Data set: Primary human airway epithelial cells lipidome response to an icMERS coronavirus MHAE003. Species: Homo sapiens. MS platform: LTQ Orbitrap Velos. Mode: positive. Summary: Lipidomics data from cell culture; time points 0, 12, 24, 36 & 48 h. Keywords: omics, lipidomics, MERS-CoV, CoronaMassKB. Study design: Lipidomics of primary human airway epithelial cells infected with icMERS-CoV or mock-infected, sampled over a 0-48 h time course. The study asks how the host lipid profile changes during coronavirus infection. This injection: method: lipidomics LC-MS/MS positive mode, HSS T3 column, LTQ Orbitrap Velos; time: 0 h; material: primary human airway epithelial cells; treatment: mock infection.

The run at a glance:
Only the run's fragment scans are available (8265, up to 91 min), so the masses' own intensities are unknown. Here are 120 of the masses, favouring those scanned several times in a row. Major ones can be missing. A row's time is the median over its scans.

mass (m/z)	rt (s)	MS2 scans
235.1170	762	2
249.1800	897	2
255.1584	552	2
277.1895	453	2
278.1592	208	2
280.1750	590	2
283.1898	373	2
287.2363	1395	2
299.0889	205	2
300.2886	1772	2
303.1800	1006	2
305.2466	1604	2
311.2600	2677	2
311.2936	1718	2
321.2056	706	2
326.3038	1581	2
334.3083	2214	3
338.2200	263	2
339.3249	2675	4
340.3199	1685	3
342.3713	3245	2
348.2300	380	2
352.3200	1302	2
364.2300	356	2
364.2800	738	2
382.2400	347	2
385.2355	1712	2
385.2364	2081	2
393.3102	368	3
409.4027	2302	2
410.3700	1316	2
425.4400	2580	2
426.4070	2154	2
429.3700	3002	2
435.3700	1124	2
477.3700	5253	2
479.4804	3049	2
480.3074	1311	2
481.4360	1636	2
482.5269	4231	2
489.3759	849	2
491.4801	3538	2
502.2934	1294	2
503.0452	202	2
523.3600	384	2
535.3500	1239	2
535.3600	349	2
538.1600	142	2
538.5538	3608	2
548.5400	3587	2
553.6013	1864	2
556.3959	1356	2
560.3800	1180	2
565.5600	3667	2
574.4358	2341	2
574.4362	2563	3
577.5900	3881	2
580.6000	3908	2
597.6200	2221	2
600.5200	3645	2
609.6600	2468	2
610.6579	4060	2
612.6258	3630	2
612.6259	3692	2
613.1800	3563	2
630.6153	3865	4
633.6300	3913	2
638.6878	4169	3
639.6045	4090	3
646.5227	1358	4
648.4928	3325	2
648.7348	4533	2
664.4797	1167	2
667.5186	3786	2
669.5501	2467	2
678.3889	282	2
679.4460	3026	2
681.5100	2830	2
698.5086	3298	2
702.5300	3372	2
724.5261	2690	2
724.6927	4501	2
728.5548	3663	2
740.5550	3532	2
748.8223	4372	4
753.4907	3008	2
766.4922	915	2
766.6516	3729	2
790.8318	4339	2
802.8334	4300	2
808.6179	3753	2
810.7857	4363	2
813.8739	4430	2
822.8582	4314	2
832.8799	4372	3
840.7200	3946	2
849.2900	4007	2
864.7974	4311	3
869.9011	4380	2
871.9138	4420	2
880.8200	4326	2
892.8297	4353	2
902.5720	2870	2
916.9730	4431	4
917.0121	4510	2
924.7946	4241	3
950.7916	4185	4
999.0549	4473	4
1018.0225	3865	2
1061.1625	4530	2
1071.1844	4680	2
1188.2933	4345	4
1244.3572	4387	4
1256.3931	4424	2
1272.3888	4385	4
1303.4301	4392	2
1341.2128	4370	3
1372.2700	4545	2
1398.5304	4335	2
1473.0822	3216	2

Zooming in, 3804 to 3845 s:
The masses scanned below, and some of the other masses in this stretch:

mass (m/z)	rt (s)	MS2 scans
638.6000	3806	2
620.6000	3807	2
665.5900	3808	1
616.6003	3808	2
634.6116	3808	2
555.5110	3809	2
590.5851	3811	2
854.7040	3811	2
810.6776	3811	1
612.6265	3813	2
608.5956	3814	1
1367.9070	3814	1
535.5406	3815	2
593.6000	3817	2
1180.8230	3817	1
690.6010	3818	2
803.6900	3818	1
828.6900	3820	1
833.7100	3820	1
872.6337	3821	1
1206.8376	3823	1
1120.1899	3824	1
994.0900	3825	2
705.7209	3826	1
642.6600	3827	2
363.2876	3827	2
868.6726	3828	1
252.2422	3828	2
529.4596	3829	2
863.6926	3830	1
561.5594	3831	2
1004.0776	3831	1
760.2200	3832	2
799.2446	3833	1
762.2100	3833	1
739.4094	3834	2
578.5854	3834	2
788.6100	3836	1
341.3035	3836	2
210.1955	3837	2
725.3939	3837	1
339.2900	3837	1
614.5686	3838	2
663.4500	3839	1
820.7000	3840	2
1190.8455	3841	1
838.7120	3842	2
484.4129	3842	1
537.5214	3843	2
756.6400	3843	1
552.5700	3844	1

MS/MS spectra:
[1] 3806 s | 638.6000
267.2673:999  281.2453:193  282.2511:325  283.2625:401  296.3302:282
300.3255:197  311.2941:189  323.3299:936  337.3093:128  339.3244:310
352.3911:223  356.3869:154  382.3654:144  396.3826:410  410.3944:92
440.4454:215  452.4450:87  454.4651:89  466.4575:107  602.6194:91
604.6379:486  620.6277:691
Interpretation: Unknown.

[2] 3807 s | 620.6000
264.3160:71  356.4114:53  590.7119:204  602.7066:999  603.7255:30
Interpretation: Likely inorganic or metal-containing ion. Confidence 0.65.

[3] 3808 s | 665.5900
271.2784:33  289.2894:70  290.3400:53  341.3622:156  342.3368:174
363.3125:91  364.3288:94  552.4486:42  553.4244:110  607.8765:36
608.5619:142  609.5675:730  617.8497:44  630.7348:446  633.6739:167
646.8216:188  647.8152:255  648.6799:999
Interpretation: Likely inorganic or metal-containing ion. Confidence 0.65.

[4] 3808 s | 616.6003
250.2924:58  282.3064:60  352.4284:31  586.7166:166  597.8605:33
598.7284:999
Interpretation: Composition C41H78NO2+; not identified further. This scan alone may not settle the call. Much of the strong signal is not assigned to this ion.

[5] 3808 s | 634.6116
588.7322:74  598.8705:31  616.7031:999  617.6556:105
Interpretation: Likely inorganic or metal-containing ion. Confidence 0.65.

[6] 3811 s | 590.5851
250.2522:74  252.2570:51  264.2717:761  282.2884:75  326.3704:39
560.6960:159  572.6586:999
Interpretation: Tentative composition C39H76NO2+. Much of the strong signal is not assigned to this ion.

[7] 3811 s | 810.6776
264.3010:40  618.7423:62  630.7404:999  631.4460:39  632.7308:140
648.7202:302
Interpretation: Tentative composition C48H92NO8+. This scan alone may not settle the call. Much of the strong signal is not assigned to this ion.

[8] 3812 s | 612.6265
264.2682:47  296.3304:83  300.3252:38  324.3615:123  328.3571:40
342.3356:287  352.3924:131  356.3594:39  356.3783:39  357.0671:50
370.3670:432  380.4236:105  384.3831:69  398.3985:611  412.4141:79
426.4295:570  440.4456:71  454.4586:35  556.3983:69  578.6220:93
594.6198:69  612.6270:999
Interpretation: Tentative composition C39H82NO3+. Confidence 0.56.
Assigned peaks:
612.6270 C39H82NO3+ (precursor)
594.6198 C39H80NO2+ (loss of H2O)
454.4586 C29H60NO2+ (loss of C10H22O)
440.4456 C28H58NO2+ (loss of C11H24O)
426.4295 C27H56NO2+ (loss of C12H26O)
412.4141 C26H54NO2+
398.3985 C25H52NO2+
384.3831 C24H50NO2+
380.4236 C26H54N+
370.3670 C23H48NO2+
352.3924 C24H50N+
342.3356 C21H44NO2+
328.3571 C21H46NO+
324.3615 C22H46N+
300.3252 C19H42NO+
296.3304 C20H42N+
264.2682 C18H34N+

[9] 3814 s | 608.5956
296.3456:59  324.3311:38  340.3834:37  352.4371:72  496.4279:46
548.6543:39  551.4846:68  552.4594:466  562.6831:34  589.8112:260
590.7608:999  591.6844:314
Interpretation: Likely inorganic or metal-containing ion. Confidence 0.80.

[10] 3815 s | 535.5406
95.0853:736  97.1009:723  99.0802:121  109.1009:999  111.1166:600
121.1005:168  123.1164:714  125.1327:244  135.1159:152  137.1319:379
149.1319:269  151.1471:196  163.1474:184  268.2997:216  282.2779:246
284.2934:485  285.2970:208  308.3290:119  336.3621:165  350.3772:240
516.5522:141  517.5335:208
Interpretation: Neutral losses: H2O to 517.5335. Ranked ion formulas (unconfirmed): C36H71O2+ 0.83. Under C36H71O2+: peaks explained: 517.5335 C36H69O+, 163.1474 C12H19+, 151.1471 C11H19+, 149.1319 C11H17+, 137.1319 C10H17+, 135.1159 C10H15+, 125.1327 C9H17+, 123.1164 C9H15+, 121.1005 C9H13+, 111.1166 C8H15+, 109.1009 C8H13+, 99.0802 C6H11O+, 97.1009 C7H13+, 95.0853 C7H11+.

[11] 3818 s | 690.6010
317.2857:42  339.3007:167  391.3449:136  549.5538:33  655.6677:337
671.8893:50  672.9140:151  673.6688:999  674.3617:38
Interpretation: Composition C43H80NO5+; not identified further. This scan alone may not settle the call. Much of the strong signal is not assigned to this ion.

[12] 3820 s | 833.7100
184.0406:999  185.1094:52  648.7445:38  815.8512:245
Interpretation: Tentative composition C47H98N2O7P+. This scan alone may not settle the call.

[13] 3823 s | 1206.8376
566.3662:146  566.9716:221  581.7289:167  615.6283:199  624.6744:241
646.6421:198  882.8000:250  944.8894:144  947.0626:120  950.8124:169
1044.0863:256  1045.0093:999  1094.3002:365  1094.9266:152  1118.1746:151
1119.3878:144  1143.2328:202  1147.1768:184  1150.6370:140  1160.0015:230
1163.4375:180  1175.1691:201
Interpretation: Tentative composition C61H112N11O13+.

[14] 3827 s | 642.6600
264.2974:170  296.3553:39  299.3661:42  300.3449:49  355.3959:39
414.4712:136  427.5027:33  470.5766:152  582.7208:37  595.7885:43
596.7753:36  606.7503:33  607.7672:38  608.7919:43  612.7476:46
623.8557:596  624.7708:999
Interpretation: Likely inorganic or metal-containing ion. Confidence 0.65.

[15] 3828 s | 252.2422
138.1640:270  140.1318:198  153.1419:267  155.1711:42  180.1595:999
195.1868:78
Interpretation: Tentative composition C15H30N3+. This scan alone may not settle the call. Much of the strong signal is not assigned to this ion.

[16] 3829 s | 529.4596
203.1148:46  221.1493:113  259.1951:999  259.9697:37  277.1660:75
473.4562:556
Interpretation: Composition C35H61O3+; not identified further. This scan alone may not settle the call. Much of the strong signal is not assigned to this ion.

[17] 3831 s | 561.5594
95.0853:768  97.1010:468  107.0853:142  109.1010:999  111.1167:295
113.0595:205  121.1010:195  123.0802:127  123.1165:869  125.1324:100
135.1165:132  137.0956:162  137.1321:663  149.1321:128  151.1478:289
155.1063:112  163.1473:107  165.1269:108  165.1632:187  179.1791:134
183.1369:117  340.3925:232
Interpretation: Ion C38H73O2+, likely [M+H]+ of C38H72O2; structure open. Confidence 0.77.
Assigned peaks:
183.1369 C11H19O2+
179.1791 C13H23+
165.1632 C12H21+
165.1269 C11H17O+
163.1473 C12H19+
155.1063 C9H15O2+
151.1478 C11H19+
149.1321 C11H17+
137.1321 C10H17+
137.0956 C9H13O+
135.1165 C10H15+
125.1324 C9H17+
123.1165 C9H15+
123.0802 C8H11O+
121.1010 C9H13+
113.0595 C6H9O2+
111.1167 C8H15+
109.1010 C8H13+
107.0853 C8H11+
97.1010 C7H13+
95.0853 C7H11+

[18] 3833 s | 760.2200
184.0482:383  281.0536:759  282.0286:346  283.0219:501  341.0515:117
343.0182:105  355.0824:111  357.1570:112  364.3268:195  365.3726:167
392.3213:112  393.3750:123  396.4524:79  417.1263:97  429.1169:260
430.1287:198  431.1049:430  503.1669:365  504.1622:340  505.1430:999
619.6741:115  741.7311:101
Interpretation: Likely siloxane background ion. This scan alone may not settle the call. Confidence 0.93.

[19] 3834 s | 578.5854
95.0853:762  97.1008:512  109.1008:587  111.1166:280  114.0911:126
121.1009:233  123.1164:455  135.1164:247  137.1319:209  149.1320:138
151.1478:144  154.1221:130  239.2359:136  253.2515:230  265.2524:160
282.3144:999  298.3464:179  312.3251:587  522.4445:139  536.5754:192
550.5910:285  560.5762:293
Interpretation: Comes out with scan 17, and the two masses fit one molecule, C38H72O2, as [M+H]+ there and [M+NH4]+ here. So this ion is probably C38H76NO2+.
Assigned peaks:
560.5762 C38H74NO+ (loss of H2O)
550.5910 C37H76NO+ (loss of CO)
536.5754 C36H74NO+ (loss of C2H2O)
312.3251 C20H42NO+
298.3464 C20H44N+
282.3144 C19H40N+
265.2524 C18H33O+
253.2515 C17H33O+
239.2359 C16H31O+
154.1221 C9H16NO+
151.1478 C11H19+
149.1320 C11H17+
137.1319 C10H17+
135.1164 C10H15+
123.1164 C9H15+
121.1009 C9H13+
114.0911 C6H12NO+
111.1166 C8H15+
109.1008 C8H13+
97.1008 C7H13+
95.0853 C7H11+

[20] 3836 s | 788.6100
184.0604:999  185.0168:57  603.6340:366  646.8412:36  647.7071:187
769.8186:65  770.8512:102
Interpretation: Tentatively the lipid PC 36:1 (C44H86NO8P, [M+H]+). This scan alone may not settle the call. Confidence 0.67.
Assigned peaks:
184.0604 C8H10NO4+

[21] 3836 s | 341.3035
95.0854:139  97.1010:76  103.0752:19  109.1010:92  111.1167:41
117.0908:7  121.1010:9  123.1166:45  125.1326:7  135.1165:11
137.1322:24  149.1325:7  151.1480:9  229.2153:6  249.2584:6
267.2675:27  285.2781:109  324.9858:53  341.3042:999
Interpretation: Probably MG 18:0, C21H42O4, as [M+H-H2O]+. Confidence 0.83.
Assigned peaks:
341.3042 C21H41O3+ (precursor)
285.2781 C18H37O2+ (loss of C3H4O)
267.2675 C18H35O+ (loss of C3H6O2)
249.2584 C18H33+ (loss of C3H8O3)
229.2153 C14H29O2+ (loss of C7H12O)
151.1480 C11H19+ (loss of C10H22O3)
149.1325 C11H17+
137.1322 C10H17+
135.1165 C10H15+
125.1326 C9H17+
123.1166 C9H15+
121.1010 C9H13+
117.0908 C6H13O2+
111.1167 C8H15+
109.1010 C8H13+
103.0752 C5H11O2+
97.1010 C7H13+
95.0854 C7H11+

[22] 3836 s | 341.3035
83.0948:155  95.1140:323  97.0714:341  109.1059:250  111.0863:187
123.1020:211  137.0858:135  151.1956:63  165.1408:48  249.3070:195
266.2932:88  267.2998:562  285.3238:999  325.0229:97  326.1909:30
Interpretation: Composition C21H41O3+; not identified further. This scan alone may not settle the call. Much of the strong signal is not assigned to this ion.

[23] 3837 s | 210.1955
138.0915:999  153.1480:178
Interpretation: Composition C12H24N3+; not identified further. This scan alone may not settle the call. Much of the strong signal is not assigned to this ion.

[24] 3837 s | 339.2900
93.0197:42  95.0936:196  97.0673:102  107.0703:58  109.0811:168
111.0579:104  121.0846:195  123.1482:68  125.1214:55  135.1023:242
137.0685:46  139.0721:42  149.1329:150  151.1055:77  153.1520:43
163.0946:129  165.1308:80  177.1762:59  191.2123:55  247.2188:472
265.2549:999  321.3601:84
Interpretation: Fragments with one fitting formula: 149.1329 C11H17+, 107.0703 C4H11O3+.

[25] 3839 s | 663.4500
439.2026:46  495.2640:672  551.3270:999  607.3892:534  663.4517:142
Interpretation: [M+H]+ of C42H63O4P, probably Tris(2,4-di-tert-butylphenyl)phosphate, CC(C)(C)c1ccc(OP(=O)(Oc2ccc(C(C)(C)C)cc2C(C)(C)C)Oc2ccc(C(C)(C)C)cc2C(C)(C)C)c(C(C)(C)C)c1. Confidence 0.80. Likely class: Organic phosphoric acids and derivatives.
Assigned peaks:
663.4517 C42H64O4P+ (precursor)
607.3892 C38H56O4P+ (loss of C4H8)
551.3270 C34H48O4P+ (loss of C8H16)
495.2640 C30H40O4P+ (loss of C12H24)
439.2026 C26H32O4P+
Candidates for C42H63O4P [M+H]+, with the chance of each:
Tris(2,4-di-tert-butylphenyl)phosphate, CC(C)(C)c1ccc(OP(=O)(Oc2ccc(C(C)(C)C)cc2C(C)(C)C)Oc2ccc(C(C)(C)C)cc2C(C)(C)C)c(C(C)(C)C)c1, p=0.80
tris(3,5-ditert-butylphenyl) phosphate, CC(C)(C)c1cc(OP(=O)(Oc2cc(C(C)(C)C)cc(C(C)(C)C)c2)Oc2cc(C(C)(C)C)cc(C(C)(C)C)c2)cc(C(C)(C)C)c1, p=0.04
other, p=0.16

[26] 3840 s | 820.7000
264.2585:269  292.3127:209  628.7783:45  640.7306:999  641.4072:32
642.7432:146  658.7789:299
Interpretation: Composition C50H94NO7+; not identified further. This scan alone may not settle the call. Much of the strong signal is not assigned to this ion.

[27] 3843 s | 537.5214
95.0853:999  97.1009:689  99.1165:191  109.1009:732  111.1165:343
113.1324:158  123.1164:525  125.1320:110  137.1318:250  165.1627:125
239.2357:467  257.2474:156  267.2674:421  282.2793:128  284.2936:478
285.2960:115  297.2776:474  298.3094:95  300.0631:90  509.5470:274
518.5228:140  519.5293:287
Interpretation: Ranked ion formulas (unconfirmed): C35H69O3+ 0.55. Top candidate: [M+H]+ of C35H68O3. Under C35H69O3+: assigned product ions: 297.2776 C19H37O2+, 267.2674 C18H35O+, 257.2474 C16H33O2+, 239.2357 C16H31O+, 165.1627 C12H21+, 137.1318 C10H17+, 125.1320 C9H17+, 123.1164 C9H15+, 113.1324 C8H17+, 111.1165 C8H15+, 109.1009 C8H13+, 99.1165 C7H15+, 97.1009 C7H13+, 95.0853 C7H11+.

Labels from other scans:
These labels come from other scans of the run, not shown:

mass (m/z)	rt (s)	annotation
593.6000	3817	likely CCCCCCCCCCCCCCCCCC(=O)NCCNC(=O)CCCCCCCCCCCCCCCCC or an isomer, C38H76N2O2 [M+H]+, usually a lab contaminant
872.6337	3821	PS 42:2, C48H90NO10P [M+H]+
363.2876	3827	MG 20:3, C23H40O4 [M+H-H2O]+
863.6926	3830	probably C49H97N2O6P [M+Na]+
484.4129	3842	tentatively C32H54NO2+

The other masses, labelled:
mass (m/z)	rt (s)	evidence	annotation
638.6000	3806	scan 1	unknown
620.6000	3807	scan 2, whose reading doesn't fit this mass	unknown
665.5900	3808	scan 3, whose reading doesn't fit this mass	unknown
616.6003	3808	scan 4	probably C41H78NO2+ (the spectrum may be mixed)
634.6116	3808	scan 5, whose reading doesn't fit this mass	unknown
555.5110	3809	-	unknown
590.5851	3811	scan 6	tentatively C39H76NO2+ (the spectrum may be mixed)
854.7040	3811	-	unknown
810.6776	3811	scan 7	tentatively C48H92NO8+ (the spectrum may be mixed)
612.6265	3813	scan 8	tentatively C39H82NO3+
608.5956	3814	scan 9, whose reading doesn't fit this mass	unknown
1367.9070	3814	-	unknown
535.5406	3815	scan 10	unknown
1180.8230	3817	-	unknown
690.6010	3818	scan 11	probably C43H80NO5+ (the spectrum may be mixed)
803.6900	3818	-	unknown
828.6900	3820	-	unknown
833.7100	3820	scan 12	tentatively C47H98N2O7P+
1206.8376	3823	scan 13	tentatively C61H112N11O13+
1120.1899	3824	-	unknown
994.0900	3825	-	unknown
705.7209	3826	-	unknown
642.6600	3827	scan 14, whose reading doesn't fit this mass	unknown
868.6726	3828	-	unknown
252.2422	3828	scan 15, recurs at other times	tentatively C15H30N3+ (the spectrum may be mixed) (perhaps background, or a peak's tail)
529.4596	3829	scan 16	probably C35H61O3+ (the spectrum may be mixed)
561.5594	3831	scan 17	probably C38H72O2 [M+H]+
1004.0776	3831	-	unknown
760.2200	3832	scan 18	probably a siloxane background ion
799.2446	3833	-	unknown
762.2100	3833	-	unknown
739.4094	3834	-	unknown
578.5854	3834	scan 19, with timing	probably [M+NH4]+ of the molecule that gives 561.5594 (C38H72O2)
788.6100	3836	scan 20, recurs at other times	tentatively PC 36:1, C44H86NO8P [M+H]+ (perhaps background, or a peak's tail)
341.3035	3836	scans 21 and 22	likely MG 18:0, C21H42O4 [M+H-H2O]+
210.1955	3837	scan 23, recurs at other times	probably C12H24N3+ (the spectrum may be mixed) (perhaps background, or a peak's tail)
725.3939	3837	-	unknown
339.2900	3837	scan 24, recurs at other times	unknown (perhaps background, or a peak's tail)
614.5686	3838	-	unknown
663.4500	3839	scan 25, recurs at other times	likely Tris(2,4-di-tert-butylphenyl)phosphate, C42H63O4P [M+H]+, usually a lab contaminant (perhaps background, or a peak's tail)
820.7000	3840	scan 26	probably C50H94NO7+ (the spectrum may be mixed)
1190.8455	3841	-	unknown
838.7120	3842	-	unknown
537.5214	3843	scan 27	unknown
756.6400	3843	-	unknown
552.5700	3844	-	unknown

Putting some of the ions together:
- At 3831 s, 2 masses probably come from one molecule, C38H72O2: 561.5594 [M+H]+ and 578.5854 [M+NH4]+.